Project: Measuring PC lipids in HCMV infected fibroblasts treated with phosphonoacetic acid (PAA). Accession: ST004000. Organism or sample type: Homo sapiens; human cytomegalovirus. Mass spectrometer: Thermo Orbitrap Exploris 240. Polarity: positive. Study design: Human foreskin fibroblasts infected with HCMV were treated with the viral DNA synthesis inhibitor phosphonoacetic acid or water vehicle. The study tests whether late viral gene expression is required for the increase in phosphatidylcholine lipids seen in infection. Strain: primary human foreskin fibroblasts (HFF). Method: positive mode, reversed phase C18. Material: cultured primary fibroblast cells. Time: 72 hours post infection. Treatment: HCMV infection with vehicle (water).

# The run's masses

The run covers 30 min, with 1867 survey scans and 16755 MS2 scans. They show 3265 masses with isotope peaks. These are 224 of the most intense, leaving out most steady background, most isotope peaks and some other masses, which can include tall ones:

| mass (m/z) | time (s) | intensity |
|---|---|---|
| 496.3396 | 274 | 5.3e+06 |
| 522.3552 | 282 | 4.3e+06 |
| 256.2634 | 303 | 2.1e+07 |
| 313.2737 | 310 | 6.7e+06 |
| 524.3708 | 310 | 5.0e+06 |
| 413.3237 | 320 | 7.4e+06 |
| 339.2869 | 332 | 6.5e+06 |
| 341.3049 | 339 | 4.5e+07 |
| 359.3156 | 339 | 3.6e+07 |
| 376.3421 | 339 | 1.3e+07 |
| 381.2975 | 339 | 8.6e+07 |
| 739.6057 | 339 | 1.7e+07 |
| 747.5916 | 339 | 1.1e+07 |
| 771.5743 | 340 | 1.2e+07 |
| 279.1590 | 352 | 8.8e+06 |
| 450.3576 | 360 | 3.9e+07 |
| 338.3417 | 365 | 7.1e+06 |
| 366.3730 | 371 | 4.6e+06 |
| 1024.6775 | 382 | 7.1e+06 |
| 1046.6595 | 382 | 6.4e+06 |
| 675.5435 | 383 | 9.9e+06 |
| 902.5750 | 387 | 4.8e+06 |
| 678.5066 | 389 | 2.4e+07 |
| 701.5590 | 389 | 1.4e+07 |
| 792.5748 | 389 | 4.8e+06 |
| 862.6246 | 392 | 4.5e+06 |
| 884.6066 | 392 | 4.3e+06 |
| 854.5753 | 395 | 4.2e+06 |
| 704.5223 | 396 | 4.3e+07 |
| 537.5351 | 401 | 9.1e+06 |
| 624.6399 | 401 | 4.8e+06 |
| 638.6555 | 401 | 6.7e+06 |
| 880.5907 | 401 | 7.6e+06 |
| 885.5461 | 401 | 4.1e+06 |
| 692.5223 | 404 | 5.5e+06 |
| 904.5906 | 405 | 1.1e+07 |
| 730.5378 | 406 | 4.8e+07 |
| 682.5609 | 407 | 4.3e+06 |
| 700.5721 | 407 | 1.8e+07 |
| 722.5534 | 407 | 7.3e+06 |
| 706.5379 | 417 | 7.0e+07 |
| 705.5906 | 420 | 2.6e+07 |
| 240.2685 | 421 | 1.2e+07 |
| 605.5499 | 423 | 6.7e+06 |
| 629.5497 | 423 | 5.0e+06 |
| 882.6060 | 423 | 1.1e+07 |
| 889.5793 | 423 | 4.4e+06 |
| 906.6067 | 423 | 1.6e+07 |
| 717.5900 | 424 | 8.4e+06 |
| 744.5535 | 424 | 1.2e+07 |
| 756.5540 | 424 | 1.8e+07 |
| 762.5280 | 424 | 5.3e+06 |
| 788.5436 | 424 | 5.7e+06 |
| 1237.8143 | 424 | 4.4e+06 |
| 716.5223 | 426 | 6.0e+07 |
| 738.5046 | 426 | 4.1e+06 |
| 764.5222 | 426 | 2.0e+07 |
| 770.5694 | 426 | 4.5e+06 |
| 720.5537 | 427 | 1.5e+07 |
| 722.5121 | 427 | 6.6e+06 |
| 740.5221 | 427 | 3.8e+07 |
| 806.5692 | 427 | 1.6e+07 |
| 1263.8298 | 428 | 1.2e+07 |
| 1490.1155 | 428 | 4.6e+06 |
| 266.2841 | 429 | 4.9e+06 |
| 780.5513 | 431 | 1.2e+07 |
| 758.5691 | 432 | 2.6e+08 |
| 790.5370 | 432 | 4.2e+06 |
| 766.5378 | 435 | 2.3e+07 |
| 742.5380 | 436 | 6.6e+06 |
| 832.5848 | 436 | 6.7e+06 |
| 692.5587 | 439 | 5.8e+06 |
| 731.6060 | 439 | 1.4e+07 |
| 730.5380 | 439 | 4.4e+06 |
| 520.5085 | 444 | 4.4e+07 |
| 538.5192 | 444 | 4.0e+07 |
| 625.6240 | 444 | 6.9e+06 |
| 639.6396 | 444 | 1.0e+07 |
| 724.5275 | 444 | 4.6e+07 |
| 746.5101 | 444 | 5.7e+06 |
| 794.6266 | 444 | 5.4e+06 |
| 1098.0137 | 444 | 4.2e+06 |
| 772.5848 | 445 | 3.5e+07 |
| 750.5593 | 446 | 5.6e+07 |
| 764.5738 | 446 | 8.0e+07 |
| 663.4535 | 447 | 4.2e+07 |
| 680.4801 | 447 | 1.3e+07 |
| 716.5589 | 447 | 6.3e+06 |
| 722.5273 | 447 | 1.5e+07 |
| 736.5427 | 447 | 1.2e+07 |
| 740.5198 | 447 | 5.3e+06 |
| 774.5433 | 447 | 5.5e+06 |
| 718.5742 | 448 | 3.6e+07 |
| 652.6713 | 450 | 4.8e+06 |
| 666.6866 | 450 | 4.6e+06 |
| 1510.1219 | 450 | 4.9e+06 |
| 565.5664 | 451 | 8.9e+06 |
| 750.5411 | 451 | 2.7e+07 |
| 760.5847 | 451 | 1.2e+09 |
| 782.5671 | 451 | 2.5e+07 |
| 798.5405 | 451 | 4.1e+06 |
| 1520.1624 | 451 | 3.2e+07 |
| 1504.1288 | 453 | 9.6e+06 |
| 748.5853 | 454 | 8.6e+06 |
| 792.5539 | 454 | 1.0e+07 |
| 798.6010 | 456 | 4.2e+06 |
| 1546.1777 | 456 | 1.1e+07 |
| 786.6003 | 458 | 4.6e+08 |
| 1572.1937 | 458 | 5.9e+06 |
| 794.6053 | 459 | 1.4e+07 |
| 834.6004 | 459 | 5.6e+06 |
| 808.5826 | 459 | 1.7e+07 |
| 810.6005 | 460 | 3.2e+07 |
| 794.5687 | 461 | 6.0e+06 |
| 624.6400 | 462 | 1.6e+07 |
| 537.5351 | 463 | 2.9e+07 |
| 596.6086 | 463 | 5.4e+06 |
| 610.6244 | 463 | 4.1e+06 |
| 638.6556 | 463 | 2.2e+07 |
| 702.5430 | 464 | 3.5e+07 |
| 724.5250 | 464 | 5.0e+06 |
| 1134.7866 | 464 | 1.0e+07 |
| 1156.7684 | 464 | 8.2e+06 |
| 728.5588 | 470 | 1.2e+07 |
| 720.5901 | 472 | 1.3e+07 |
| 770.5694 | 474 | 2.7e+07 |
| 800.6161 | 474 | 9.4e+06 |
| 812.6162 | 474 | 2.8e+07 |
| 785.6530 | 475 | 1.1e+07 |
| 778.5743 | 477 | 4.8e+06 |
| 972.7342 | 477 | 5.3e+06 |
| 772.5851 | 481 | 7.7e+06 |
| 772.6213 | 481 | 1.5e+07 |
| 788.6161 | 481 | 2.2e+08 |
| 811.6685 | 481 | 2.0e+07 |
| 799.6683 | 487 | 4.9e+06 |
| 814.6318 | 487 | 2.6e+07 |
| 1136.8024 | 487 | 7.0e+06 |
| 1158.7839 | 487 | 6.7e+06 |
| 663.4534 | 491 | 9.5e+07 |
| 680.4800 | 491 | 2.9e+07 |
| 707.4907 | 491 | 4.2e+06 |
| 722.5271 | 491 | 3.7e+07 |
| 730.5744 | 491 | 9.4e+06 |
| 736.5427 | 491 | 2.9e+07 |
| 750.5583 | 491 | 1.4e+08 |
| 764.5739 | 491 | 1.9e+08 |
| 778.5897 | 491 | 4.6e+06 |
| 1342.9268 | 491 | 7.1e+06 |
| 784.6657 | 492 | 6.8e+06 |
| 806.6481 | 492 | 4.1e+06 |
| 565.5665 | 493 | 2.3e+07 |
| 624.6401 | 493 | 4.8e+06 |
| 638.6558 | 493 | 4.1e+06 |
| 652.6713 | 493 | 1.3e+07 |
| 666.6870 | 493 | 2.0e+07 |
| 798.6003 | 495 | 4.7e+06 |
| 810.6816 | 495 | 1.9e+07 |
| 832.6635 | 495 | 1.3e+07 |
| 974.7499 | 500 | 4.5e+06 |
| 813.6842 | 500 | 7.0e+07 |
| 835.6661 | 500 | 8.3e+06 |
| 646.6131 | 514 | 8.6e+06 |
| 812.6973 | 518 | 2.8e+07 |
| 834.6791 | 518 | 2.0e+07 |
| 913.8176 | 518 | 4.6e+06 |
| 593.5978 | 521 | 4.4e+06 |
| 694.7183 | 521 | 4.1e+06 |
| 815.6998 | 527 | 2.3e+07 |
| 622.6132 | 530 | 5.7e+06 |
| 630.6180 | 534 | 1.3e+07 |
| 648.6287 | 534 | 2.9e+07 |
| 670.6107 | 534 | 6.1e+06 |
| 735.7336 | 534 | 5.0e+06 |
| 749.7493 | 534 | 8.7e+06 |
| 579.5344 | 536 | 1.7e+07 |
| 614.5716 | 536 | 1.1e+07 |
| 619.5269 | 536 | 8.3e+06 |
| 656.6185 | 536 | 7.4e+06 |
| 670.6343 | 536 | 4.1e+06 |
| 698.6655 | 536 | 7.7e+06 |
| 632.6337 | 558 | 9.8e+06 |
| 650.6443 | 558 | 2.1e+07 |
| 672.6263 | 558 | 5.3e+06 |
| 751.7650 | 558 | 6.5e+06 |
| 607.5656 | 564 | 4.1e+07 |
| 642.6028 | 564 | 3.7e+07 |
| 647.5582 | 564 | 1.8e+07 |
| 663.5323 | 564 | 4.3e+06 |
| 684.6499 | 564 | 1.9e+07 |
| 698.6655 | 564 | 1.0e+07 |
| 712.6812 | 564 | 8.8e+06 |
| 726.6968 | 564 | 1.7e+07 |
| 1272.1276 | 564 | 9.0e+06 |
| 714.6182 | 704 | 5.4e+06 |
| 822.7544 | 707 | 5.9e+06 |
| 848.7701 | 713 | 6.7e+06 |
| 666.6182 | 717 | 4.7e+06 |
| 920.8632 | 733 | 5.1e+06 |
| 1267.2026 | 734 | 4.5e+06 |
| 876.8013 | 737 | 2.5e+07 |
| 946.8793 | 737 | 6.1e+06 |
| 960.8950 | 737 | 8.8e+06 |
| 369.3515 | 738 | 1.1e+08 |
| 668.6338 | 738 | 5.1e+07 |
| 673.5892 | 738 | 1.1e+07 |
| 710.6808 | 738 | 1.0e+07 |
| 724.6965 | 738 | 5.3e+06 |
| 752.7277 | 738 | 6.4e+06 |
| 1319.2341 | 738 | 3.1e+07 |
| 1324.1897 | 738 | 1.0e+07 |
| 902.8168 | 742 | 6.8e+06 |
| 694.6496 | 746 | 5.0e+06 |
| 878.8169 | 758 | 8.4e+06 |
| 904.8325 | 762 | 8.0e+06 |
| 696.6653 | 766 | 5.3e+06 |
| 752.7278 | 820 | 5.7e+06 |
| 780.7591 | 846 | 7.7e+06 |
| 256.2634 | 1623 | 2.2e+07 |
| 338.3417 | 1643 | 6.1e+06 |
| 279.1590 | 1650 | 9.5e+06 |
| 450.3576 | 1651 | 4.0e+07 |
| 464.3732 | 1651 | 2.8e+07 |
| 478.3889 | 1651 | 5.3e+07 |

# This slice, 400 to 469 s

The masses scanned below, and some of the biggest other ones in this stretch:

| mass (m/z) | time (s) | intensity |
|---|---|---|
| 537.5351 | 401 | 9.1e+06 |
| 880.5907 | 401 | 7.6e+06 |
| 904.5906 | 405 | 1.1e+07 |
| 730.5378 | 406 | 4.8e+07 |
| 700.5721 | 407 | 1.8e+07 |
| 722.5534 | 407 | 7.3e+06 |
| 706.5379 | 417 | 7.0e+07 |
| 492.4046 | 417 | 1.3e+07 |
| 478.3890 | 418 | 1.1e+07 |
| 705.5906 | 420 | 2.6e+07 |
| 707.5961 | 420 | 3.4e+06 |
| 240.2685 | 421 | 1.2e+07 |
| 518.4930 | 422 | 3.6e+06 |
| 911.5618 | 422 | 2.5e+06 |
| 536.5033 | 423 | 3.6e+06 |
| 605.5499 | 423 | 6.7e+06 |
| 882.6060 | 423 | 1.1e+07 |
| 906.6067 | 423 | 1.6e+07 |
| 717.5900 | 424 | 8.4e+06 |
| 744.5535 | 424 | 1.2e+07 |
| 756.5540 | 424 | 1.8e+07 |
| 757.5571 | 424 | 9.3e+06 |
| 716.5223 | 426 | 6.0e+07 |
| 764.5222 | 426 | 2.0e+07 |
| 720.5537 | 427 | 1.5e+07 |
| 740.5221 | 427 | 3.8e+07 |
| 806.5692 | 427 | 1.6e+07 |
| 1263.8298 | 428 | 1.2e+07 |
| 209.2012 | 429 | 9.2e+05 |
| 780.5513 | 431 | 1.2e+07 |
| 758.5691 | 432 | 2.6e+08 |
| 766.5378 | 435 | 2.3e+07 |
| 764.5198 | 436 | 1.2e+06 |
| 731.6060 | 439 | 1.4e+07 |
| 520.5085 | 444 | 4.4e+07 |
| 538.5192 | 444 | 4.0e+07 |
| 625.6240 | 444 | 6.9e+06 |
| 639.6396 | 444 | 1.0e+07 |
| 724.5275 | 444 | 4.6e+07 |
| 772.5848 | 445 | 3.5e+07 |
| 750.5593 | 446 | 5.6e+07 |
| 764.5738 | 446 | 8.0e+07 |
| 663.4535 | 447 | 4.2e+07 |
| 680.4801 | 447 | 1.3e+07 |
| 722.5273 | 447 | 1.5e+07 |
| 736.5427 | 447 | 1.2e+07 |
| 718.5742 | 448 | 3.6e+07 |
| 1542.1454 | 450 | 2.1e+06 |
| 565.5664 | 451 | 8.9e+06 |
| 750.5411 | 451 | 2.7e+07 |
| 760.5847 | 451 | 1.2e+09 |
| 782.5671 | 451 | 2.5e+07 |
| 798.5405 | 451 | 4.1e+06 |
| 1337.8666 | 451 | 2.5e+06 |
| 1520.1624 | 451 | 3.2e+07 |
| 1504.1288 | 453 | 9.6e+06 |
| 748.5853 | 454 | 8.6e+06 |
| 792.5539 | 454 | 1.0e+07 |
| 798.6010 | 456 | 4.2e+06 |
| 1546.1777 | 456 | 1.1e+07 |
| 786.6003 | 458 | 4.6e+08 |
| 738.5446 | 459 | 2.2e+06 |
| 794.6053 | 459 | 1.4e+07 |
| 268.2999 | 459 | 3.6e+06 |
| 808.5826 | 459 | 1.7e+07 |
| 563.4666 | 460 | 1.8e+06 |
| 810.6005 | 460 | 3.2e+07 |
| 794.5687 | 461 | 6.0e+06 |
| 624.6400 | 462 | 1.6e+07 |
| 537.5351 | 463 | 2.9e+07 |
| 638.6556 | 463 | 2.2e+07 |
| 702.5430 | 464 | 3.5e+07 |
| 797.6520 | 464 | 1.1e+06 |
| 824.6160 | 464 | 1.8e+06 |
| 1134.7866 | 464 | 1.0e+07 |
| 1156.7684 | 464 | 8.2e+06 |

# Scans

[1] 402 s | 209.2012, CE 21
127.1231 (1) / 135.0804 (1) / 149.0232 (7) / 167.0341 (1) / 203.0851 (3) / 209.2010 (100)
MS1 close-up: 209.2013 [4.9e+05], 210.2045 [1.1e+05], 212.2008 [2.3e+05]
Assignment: Unknown.

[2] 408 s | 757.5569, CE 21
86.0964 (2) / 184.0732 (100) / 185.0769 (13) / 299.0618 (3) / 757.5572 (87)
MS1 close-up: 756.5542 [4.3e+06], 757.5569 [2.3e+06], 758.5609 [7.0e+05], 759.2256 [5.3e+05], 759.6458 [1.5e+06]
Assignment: Probably PC 34:3, C42H78NO8P, as [M+H]+. The selected precursor is its M+1 isotope peak. Estimated probability 0.79.

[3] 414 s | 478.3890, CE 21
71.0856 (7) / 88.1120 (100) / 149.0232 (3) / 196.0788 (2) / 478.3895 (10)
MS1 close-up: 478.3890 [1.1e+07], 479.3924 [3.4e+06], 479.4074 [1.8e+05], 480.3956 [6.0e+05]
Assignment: Tentative composition C29H52NO4+. Estimated probability 0.74.
Fragment ions:
  71.0856: C5H11+
  88.1120: C5H14N+
  478.3895: precursor

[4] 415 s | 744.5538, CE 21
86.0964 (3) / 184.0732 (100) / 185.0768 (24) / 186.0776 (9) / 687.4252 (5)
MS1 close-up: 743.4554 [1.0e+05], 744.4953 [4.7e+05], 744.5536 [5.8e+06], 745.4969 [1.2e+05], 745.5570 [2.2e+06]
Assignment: Tentative composition C41H79NO8P+. This scan alone may not settle the call. Estimated probability 0.87.
Fragment ions:
  184.0732: C5H15NO4P+

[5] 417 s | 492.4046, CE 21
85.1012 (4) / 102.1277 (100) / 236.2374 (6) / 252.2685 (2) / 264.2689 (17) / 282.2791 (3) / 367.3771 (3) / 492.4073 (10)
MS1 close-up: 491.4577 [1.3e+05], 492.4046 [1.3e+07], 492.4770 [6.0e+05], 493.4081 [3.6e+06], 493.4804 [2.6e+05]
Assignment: Tentative composition C30H54NO4+. Estimated probability 0.74.
Possible structures for C30H53NO4 [M+H]+ (probability):
  CCCCCCNC(=O)CCC(C)C1CCC2C3C(O)CC4CC(O)CCC4(C)C3CC(O)C12C: 0.41
  CCCCCCNC(=O)CCC(C)C1CCC2C3C(O)C(O)C4CC(O)CCC4(C)C3CCC12C (in silico): 0.07
  other: 0.52
Fragment ions:
  102.1277: C6H16N+
  236.2374: C16H30N+
  264.2689: C18H34N+
  492.4073: precursor

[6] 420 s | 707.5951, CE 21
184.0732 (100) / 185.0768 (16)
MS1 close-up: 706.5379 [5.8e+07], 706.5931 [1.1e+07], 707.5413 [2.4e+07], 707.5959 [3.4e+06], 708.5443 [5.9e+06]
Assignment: Tentative composition C39H82N2O6P+. The selected precursor is its M+2 isotope peak. Estimated probability 0.88. The spectrum may be mixed.

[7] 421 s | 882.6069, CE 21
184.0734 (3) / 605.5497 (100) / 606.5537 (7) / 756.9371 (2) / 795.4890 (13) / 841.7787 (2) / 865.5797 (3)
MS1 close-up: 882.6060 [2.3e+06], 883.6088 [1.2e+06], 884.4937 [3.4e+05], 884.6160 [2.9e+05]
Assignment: PI 36:1, C45H85O13P, [M+NH4]+; phosphatidylinositol by its class-specific fragments.
Fragment ions:
  605.5497: C39H73O4+

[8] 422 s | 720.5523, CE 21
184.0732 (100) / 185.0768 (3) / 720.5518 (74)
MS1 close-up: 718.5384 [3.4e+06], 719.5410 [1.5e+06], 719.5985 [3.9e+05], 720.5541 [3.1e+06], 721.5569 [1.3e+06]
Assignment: [M+H]+ of PC 31:0, C39H78NO8P. Estimated probability 0.99.
Fragment ions:
  184.0732: C5H15NO4P+
  720.5518: precursor

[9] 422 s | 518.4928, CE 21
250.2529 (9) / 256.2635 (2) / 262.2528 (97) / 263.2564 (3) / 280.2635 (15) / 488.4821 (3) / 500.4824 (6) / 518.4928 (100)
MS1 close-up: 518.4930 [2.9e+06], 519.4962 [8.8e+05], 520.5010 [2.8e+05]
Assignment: Composition C34H64NO2+; not identified further. Estimated probability 1.00. Likely class: Sphingolipids.
Fragment ions:
  250.2529: C17H32N+
  262.2528: C18H32N+
  280.2635: C18H34NO+
  500.4824: C34H62NO+ (loss of H2O)
  518.4928: precursor

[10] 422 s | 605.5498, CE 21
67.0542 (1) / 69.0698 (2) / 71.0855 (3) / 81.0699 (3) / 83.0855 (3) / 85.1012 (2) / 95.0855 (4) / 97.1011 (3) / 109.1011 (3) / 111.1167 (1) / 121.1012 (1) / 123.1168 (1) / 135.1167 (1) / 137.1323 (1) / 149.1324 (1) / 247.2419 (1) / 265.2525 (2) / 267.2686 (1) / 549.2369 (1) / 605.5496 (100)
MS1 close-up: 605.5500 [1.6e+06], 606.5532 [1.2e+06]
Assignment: Elutes with scan 7, which has this ion among its fragments, so it may be a piece formed before the scan. From this scan alone: Composition C39H73O4+; not identified further. Estimated probability 1.00. Likely class: Glycerolipids.
Fragment ions:
  67.0542: C5H7+
  69.0698: C5H9+
  71.0855: C5H11+
  81.0699: C6H9+
  83.0855: C6H11+
  85.1012: C6H13+
  95.0855: C7H11+
  97.1011: C7H13+
  109.1011: C8H13+
  111.1167: C8H15+
  121.1012: C9H13+
  123.1168: C9H15+
  135.1167: C10H15+
  137.1323: C10H17+
  149.1324: C11H17+
  247.2419: C18H31+
  265.2525: C18H33O+
  267.2686: C18H35O+
  605.5496: precursor

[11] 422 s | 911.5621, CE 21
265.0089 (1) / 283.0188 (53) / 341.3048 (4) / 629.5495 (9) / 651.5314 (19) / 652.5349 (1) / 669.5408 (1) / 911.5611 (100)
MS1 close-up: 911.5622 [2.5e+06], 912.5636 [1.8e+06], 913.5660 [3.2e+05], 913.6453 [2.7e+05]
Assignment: [M+Na]+ of PI 38:3, C47H85O13P. Estimated probability 0.96.
Fragment ions:
  283.0188: C6H13NaO9P+
  341.3048: C21H41O3+
  911.5611: precursor

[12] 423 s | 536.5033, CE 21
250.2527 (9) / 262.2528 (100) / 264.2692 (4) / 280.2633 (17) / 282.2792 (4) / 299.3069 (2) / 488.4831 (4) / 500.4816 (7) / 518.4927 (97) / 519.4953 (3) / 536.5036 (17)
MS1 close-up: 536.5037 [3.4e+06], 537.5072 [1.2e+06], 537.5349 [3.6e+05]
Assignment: Ion C34H66NO3+, likely [M+H]+ of C34H65NO3; structure open. Estimated probability 1.00.
Fragment ions:
  250.2527: C17H32N+
  262.2528: C18H32N+
  280.2633: C18H34NO+
  282.2792: C18H36NO+
  488.4831: C33H62NO+ (loss of CH4O2)
  500.4816: C34H62NO+ (loss of 2 H2O)
  518.4927: C34H64NO2+ (loss of H2O)
  536.5036: precursor

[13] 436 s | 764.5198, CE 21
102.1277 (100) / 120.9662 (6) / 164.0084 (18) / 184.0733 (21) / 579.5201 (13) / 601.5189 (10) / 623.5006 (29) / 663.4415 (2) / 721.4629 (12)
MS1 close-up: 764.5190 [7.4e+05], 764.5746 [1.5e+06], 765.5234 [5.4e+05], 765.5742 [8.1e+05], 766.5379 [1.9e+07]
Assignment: Tentative composition C43H75NO8P+. This scan alone may not settle the call. Estimated probability 0.80. The spectrum may be mixed.
Fragment ions:
  102.1277: C6H16N+
  184.0733: C5H15NO4P+
  601.5189: C39H69O4+ (loss of C4H6NO4P)

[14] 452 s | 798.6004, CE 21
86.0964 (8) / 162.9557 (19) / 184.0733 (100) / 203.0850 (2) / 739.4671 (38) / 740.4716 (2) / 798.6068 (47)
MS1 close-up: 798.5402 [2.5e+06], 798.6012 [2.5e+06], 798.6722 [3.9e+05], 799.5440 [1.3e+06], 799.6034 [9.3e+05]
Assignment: Ion C45H85NO8P+, likely [M+H]+ of C45H84NO8P; structure open. Estimated probability 1.00. Likely class: Glycerophospholipids.
Fragment ions:
  86.0964: C5H12N+
  184.0733: C5H15NO4P+
  798.6068: precursor

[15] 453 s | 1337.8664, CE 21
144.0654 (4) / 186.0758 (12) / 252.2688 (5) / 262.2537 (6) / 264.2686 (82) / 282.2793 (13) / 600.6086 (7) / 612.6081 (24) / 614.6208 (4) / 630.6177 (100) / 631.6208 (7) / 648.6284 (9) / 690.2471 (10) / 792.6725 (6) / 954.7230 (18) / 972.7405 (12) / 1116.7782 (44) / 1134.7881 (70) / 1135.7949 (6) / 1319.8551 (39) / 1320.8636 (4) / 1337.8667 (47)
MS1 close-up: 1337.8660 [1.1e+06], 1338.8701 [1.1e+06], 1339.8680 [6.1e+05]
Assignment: Composition C68H125N2O23+; not identified further. Estimated probability 0.92.
Fragment ions:
  144.0654: C6H10NO3+
  186.0758: C8H12NO4+
  252.2688: C17H34N+
  262.2537: C18H32N+
  264.2686: C18H34N+
  282.2793: C18H36NO+
  954.7230: C54H100NO12+
  1116.7782: C60H110NO17+
  1134.7881: C60H112NO18+
  1319.8551: C68H123N2O22+ (loss of H2O)
  1337.8667: precursor

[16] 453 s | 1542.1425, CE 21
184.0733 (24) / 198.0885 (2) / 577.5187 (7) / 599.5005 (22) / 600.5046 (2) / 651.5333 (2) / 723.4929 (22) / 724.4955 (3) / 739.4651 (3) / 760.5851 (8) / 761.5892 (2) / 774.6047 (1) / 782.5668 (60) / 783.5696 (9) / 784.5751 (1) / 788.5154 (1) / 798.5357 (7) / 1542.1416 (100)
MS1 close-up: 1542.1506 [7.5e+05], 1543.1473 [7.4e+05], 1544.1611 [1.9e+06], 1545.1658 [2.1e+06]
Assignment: Composition C84H164N2NaO16P2+; not identified further. This ion alone may not settle the call.

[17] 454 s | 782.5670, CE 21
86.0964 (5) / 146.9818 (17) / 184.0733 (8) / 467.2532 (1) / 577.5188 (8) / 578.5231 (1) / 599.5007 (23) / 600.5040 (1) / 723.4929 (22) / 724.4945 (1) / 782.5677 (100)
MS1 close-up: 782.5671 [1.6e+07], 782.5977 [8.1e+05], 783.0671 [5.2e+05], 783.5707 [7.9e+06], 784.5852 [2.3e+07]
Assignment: [M+Na]+ of PC 34:1, C42H82NO8P. Estimated probability 0.96.
Fragment ions:
  86.0964: C5H12N+
  146.9818: C2H5NaO4P+
  577.5188: C37H69O4+
  599.5007: C37H68NaO4+ (loss of C5H14NO4P)
  723.4929: C39H73NaO8P+ (loss of C3H9N)
  782.5677: precursor

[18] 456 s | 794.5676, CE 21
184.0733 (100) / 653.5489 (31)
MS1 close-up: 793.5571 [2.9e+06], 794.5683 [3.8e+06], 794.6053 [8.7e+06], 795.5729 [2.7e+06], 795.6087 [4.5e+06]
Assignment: Composition C43H82NNaO8P+; not identified further. This ion alone may not settle the call. Estimated probability 0.91.

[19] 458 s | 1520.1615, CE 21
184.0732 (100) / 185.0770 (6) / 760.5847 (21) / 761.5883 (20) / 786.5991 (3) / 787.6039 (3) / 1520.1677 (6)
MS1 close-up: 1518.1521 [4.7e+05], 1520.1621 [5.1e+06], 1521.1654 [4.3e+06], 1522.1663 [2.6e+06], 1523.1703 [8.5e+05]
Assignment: Comes out with scan 17, and the two masses fit one molecule, C42H82NO8P, as [M+Na]+ there and [2M+H]+ here. Probably PC 34:1, C42H82NO8P, as [2M+H]+. This ion alone may not settle the call. Estimated probability 0.78.
Fragment ions:
  184.0732: C5H15NO4P+
  1520.1677: precursor

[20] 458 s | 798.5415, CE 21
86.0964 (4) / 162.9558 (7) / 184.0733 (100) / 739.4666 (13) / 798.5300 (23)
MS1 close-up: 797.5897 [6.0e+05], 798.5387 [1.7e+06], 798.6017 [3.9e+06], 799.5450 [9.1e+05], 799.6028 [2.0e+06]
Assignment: Elutes with scan 17, and together they fit one molecule, C42H82NO8P, as [M+Na]+ there and [M+K]+ here. Going by this scan only: Composition C45H78NNaO7P+; not identified further. Estimated probability 0.95. Likely class: Glycerophospholipids. This ion alone may not settle the call.
Fragment ions:
  86.0964: C5H12N+
  739.4666: C42H69NaO7P+ (loss of C3H9N)

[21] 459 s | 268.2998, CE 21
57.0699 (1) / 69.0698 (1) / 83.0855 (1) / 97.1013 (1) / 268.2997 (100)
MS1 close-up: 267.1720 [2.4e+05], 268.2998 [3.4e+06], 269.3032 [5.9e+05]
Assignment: Composition C18H38N+; not identified further. Estimated probability 1.00.
Fragment ions:
  57.0699: C4H9+
  69.0698: C5H9+ (loss of C13H29N)
  83.0855: C6H11+ (loss of C12H27N)
  97.1013: C7H13+ (loss of C11H25N)
  268.2997: precursor

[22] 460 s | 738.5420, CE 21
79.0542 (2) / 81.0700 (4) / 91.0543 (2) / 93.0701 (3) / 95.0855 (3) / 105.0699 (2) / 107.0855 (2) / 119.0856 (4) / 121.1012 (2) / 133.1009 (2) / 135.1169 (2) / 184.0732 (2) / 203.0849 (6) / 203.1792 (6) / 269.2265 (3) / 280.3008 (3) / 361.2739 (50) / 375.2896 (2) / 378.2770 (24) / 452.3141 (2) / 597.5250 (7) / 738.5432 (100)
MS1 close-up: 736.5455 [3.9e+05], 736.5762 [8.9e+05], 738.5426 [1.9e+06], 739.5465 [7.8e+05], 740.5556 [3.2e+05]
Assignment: Ion C42H77NO7P+, likely [M+H]+ of C42H76NO7P; structure open. Estimated probability 0.95. Likely class: Glycerophospholipids.
Fragment ions:
  79.0542: C6H7+
  81.0700: C6H9+
  91.0543: C7H7+
  93.0701: C7H9+
  95.0855: C7H11+
  105.0699: C8H9+
  107.0855: C8H11+
  119.0856: C9H11+
  121.1012: C9H13+
  133.1009: C10H13+
  135.1169: C10H15+
  203.0849: C16H11+
  203.1792: C15H23+
  269.2265: C20H29+
  280.3008: C19H38N+
  361.2739: C23H37O3+
  375.2896: C24H39O3+
  378.2770: C19H41NO4P+
  452.3141: C22H47NO6P+
  597.5250: C40H69O3+ (loss of C2H8NO4P)
  738.5432: precursor

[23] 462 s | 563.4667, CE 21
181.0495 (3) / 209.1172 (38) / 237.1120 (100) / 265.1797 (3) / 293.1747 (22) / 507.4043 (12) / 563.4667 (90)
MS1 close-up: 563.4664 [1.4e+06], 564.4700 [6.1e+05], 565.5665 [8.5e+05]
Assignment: Tentative composition C35H63O5+. Estimated probability 0.52.
Fragment ions:
  209.1172: C12H17O3+
  237.1120: C13H17O4+
  293.1747: C17H25O4+
  507.4043: C31H55O5+ (loss of C4H8)
  563.4667: precursor

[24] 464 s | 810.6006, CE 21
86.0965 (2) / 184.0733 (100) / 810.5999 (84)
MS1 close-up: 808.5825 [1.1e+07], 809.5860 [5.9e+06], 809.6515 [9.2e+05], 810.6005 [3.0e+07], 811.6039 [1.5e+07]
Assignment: [M+H]+ of PC 38:4, C46H84NO8P. Estimated probability 0.99.
Fragment ions:
  184.0733: C5H15NO4P+
  810.5999: precursor

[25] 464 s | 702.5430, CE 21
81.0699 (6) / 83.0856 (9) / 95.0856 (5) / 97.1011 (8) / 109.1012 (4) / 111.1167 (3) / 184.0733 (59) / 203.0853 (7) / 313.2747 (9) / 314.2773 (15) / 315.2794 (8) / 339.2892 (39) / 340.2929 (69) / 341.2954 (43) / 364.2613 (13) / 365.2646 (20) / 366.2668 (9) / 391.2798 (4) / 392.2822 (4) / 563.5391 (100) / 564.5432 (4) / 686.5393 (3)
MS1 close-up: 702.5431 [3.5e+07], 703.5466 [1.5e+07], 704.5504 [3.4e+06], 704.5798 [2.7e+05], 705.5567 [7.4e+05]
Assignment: Composition C39H77NO7P+; not identified further. Estimated probability 0.94. Likely class: Glycerophospholipids.
Fragment ions:
  81.0699: C6H9+
  83.0856: C6H11+
  95.0856: C7H11+
  97.1011: C7H13+
  109.1012: C8H13+
  184.0733: C5H15NO4P+
  203.0853: C16H11+
  339.2892: C21H39O3+
  364.2613: C18H39NO4P+
  563.5391: C37H71O3+ (loss of C2H6NO4P)

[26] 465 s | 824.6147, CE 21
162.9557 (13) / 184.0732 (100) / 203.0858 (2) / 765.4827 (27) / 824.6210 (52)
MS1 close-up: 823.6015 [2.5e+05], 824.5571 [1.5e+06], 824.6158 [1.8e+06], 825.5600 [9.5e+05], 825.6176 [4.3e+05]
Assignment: Composition C47H87NO8P+; not identified further. Estimated probability 0.99.
Fragment ions:
  184.0732: C5H15NO4P+
  824.6210: precursor

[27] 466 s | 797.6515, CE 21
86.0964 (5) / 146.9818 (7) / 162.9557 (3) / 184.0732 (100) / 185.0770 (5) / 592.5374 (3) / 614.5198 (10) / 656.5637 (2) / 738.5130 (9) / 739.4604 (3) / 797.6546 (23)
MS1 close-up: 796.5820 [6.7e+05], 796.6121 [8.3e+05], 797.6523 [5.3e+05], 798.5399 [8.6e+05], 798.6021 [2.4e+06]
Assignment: [M+H]+ of SM 41:3;O2, C46H89N2O6P. Estimated probability 0.94.
Fragment ions:
  86.0964: C5H12N+
  184.0732: C5H15NO4P+
  797.6546: precursor

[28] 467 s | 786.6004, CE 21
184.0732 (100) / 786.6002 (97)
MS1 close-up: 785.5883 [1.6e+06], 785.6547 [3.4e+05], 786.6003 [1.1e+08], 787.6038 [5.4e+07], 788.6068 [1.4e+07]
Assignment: Composition C44H85NO8P+; not identified further. Estimated probability 1.00. Likely class: Glycerophospholipids.
Fragment ions:
  184.0732: C5H15NO4P+
  786.6002: precursor

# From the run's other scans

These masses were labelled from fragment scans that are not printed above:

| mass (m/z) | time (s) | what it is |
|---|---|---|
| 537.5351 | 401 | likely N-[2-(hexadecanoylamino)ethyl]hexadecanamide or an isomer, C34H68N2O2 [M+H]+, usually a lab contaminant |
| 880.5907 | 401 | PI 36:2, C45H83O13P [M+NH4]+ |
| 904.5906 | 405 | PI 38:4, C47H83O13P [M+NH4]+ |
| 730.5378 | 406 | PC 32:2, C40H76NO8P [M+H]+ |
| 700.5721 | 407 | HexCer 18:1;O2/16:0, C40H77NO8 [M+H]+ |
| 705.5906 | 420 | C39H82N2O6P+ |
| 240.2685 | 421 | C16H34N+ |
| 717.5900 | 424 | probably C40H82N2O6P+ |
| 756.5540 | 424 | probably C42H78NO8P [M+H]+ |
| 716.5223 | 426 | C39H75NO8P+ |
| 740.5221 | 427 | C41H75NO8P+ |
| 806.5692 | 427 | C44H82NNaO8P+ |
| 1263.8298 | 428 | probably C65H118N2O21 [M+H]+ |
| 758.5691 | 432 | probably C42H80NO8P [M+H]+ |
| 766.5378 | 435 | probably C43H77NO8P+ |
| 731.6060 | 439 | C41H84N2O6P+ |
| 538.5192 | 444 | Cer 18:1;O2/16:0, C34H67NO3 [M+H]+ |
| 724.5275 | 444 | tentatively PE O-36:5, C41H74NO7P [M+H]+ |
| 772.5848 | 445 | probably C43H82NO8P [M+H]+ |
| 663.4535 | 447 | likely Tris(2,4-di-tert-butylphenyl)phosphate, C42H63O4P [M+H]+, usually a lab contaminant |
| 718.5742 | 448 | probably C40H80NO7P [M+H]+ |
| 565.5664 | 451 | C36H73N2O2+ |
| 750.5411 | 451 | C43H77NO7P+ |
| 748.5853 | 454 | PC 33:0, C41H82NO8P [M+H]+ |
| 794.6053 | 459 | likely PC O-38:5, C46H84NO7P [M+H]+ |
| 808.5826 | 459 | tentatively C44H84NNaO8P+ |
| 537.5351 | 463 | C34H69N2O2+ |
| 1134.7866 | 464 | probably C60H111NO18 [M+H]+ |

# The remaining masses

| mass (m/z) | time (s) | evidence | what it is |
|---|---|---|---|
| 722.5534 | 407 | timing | probably [M+Na]+ of the molecule that gives 700.5721 (HexCer 18:1;O2/16:0) |
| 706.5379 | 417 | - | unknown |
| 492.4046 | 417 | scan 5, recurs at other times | tentatively C30H54NO4+ (perhaps background, or a peak's tail) |
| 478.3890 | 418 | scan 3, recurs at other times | tentatively C29H52NO4+ (perhaps background, or a peak's tail) |
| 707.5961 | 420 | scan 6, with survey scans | probably an isotope peak of 705.5906 |
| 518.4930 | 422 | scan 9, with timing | probably [M+H-H2O]+ of the molecule that gives 536.5033 (C34H65NO3) |
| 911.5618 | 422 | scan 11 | PI 38:3, C47H85O13P [M+Na]+ |
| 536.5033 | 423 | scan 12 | probably C34H65NO3 [M+H]+ |
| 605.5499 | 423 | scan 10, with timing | C39H73O4+, probably an in-source fragment of the molecule that gives 882.6060 (PI 36:1) |
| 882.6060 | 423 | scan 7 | PI 36:1, C45H85O13P [M+NH4]+ |
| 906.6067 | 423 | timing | probably [M+NH4]+ of the molecule that gives 911.5618 (PI 38:3) |
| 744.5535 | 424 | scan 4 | tentatively C41H79NO8P+ |
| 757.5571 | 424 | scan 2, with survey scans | probably an isotope peak of 756.5540 |
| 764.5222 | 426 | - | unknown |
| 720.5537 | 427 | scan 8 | PC 31:0, C39H78NO8P [M+H]+ |
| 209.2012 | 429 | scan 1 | unknown |
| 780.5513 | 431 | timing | probably [M+Na]+ of the molecule that gives 758.5691 (C42H80NO8P) |
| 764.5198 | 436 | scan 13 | tentatively C43H75NO8P+ (the spectrum may be mixed) |
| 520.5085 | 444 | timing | probably [M+H-H2O]+ of the molecule that gives 538.5192 (Cer 18:1;O2/16:0) |
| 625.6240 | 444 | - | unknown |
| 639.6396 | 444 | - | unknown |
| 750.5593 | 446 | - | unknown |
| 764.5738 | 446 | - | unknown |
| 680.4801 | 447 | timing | probably [M+NH4]+ of the molecule that gives 663.4535 (likely Tris(2,4-di-tert-butylphenyl)phosphate), usually a lab contaminant |
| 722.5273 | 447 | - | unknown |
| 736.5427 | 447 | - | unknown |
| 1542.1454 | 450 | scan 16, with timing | probably [2M+Na]+ of the molecule that gives 782.5671 (PC 34:1) |
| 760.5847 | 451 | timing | probably [M+H]+ of the molecule that gives 782.5671 (PC 34:1) |
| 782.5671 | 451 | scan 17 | PC 34:1, C42H82NO8P [M+Na]+ |
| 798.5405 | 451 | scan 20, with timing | probably C45H78NNaO7P+, though it may just be [M+K]+ of the molecule that gives 782.5671 (PC 34:1) |
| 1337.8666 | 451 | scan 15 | C68H125N2O23+ |
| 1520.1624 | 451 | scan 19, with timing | probably [2M+H]+ of the molecule that gives 782.5671 (PC 34:1) |
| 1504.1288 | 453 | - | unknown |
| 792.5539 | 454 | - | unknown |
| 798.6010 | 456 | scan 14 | probably C45H84NO8P [M+H]+ |
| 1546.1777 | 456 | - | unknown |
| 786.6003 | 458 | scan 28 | C44H85NO8P+ |
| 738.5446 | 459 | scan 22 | probably C42H76NO7P [M+H]+ |
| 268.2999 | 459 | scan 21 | C18H38N+ |
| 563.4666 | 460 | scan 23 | tentatively C35H63O5+ |
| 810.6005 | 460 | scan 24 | PC 38:4, C46H84NO8P [M+H]+ |
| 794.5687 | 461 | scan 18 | probably C43H82NNaO8P+ |
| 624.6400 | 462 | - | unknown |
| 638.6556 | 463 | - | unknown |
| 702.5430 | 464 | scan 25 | C39H77NO7P+ |
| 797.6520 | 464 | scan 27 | SM 41:3;O2, C46H89N2O6P [M+H]+ |
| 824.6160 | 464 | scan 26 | C47H87NO8P+ |
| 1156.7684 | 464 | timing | probably [M+Na]+ of the molecule that gives 1134.7866 (C60H111NO18) |

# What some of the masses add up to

- At 407 s, 2 masses probably come from one molecule, HexCer 18:1;O2/16:0 (C40H77NO8): 700.5721 [M+H]+ and 722.5534 [M+Na]+.
- At 422 s, 2 masses probably come from one molecule, PI 38:3 (C47H85O13P): 911.5618 [M+Na]+ and 906.6067 [M+NH4]+.
- At 423 s, 2 masses probably come from one molecule, PI 36:1 (C45H85O13P): 882.6060 [M+NH4]+ and 605.5499 fragment.
- At 423 s, 2 masses probably come from one molecule, C34H65NO3: 536.5033 [M+H]+ and 518.4930 [M+H-H2O]+.
- At 432 s, 2 masses probably come from one molecule, C42H80NO8P: 758.5691 [M+H]+ and 780.5513 [M+Na]+.
- At 444 s, 2 masses probably come from one molecule, Cer 18:1;O2/16:0 (C34H67NO3): 538.5192 [M+H]+ and 520.5085 [M+H-H2O]+.
- At 447 s, 2 masses probably come from one molecule, likely Tris(2,4-di-tert-butylphenyl)phosphate (C42H63O4P), usually a lab contaminant: 663.4535 [M+H]+ and 680.4801 [M+NH4]+.
- At 451 s, 4 masses probably come from one molecule, PC 34:1 (C42H82NO8P): 782.5671 [M+Na]+, 760.5847 [M+H]+, 1520.1624 [2M+H]+ and 1542.1454 [2M+Na]+.
- At 464 s, 2 masses probably come from one molecule, C60H111NO18: 1134.7866 [M+H]+ and 1156.7684 [M+Na]+.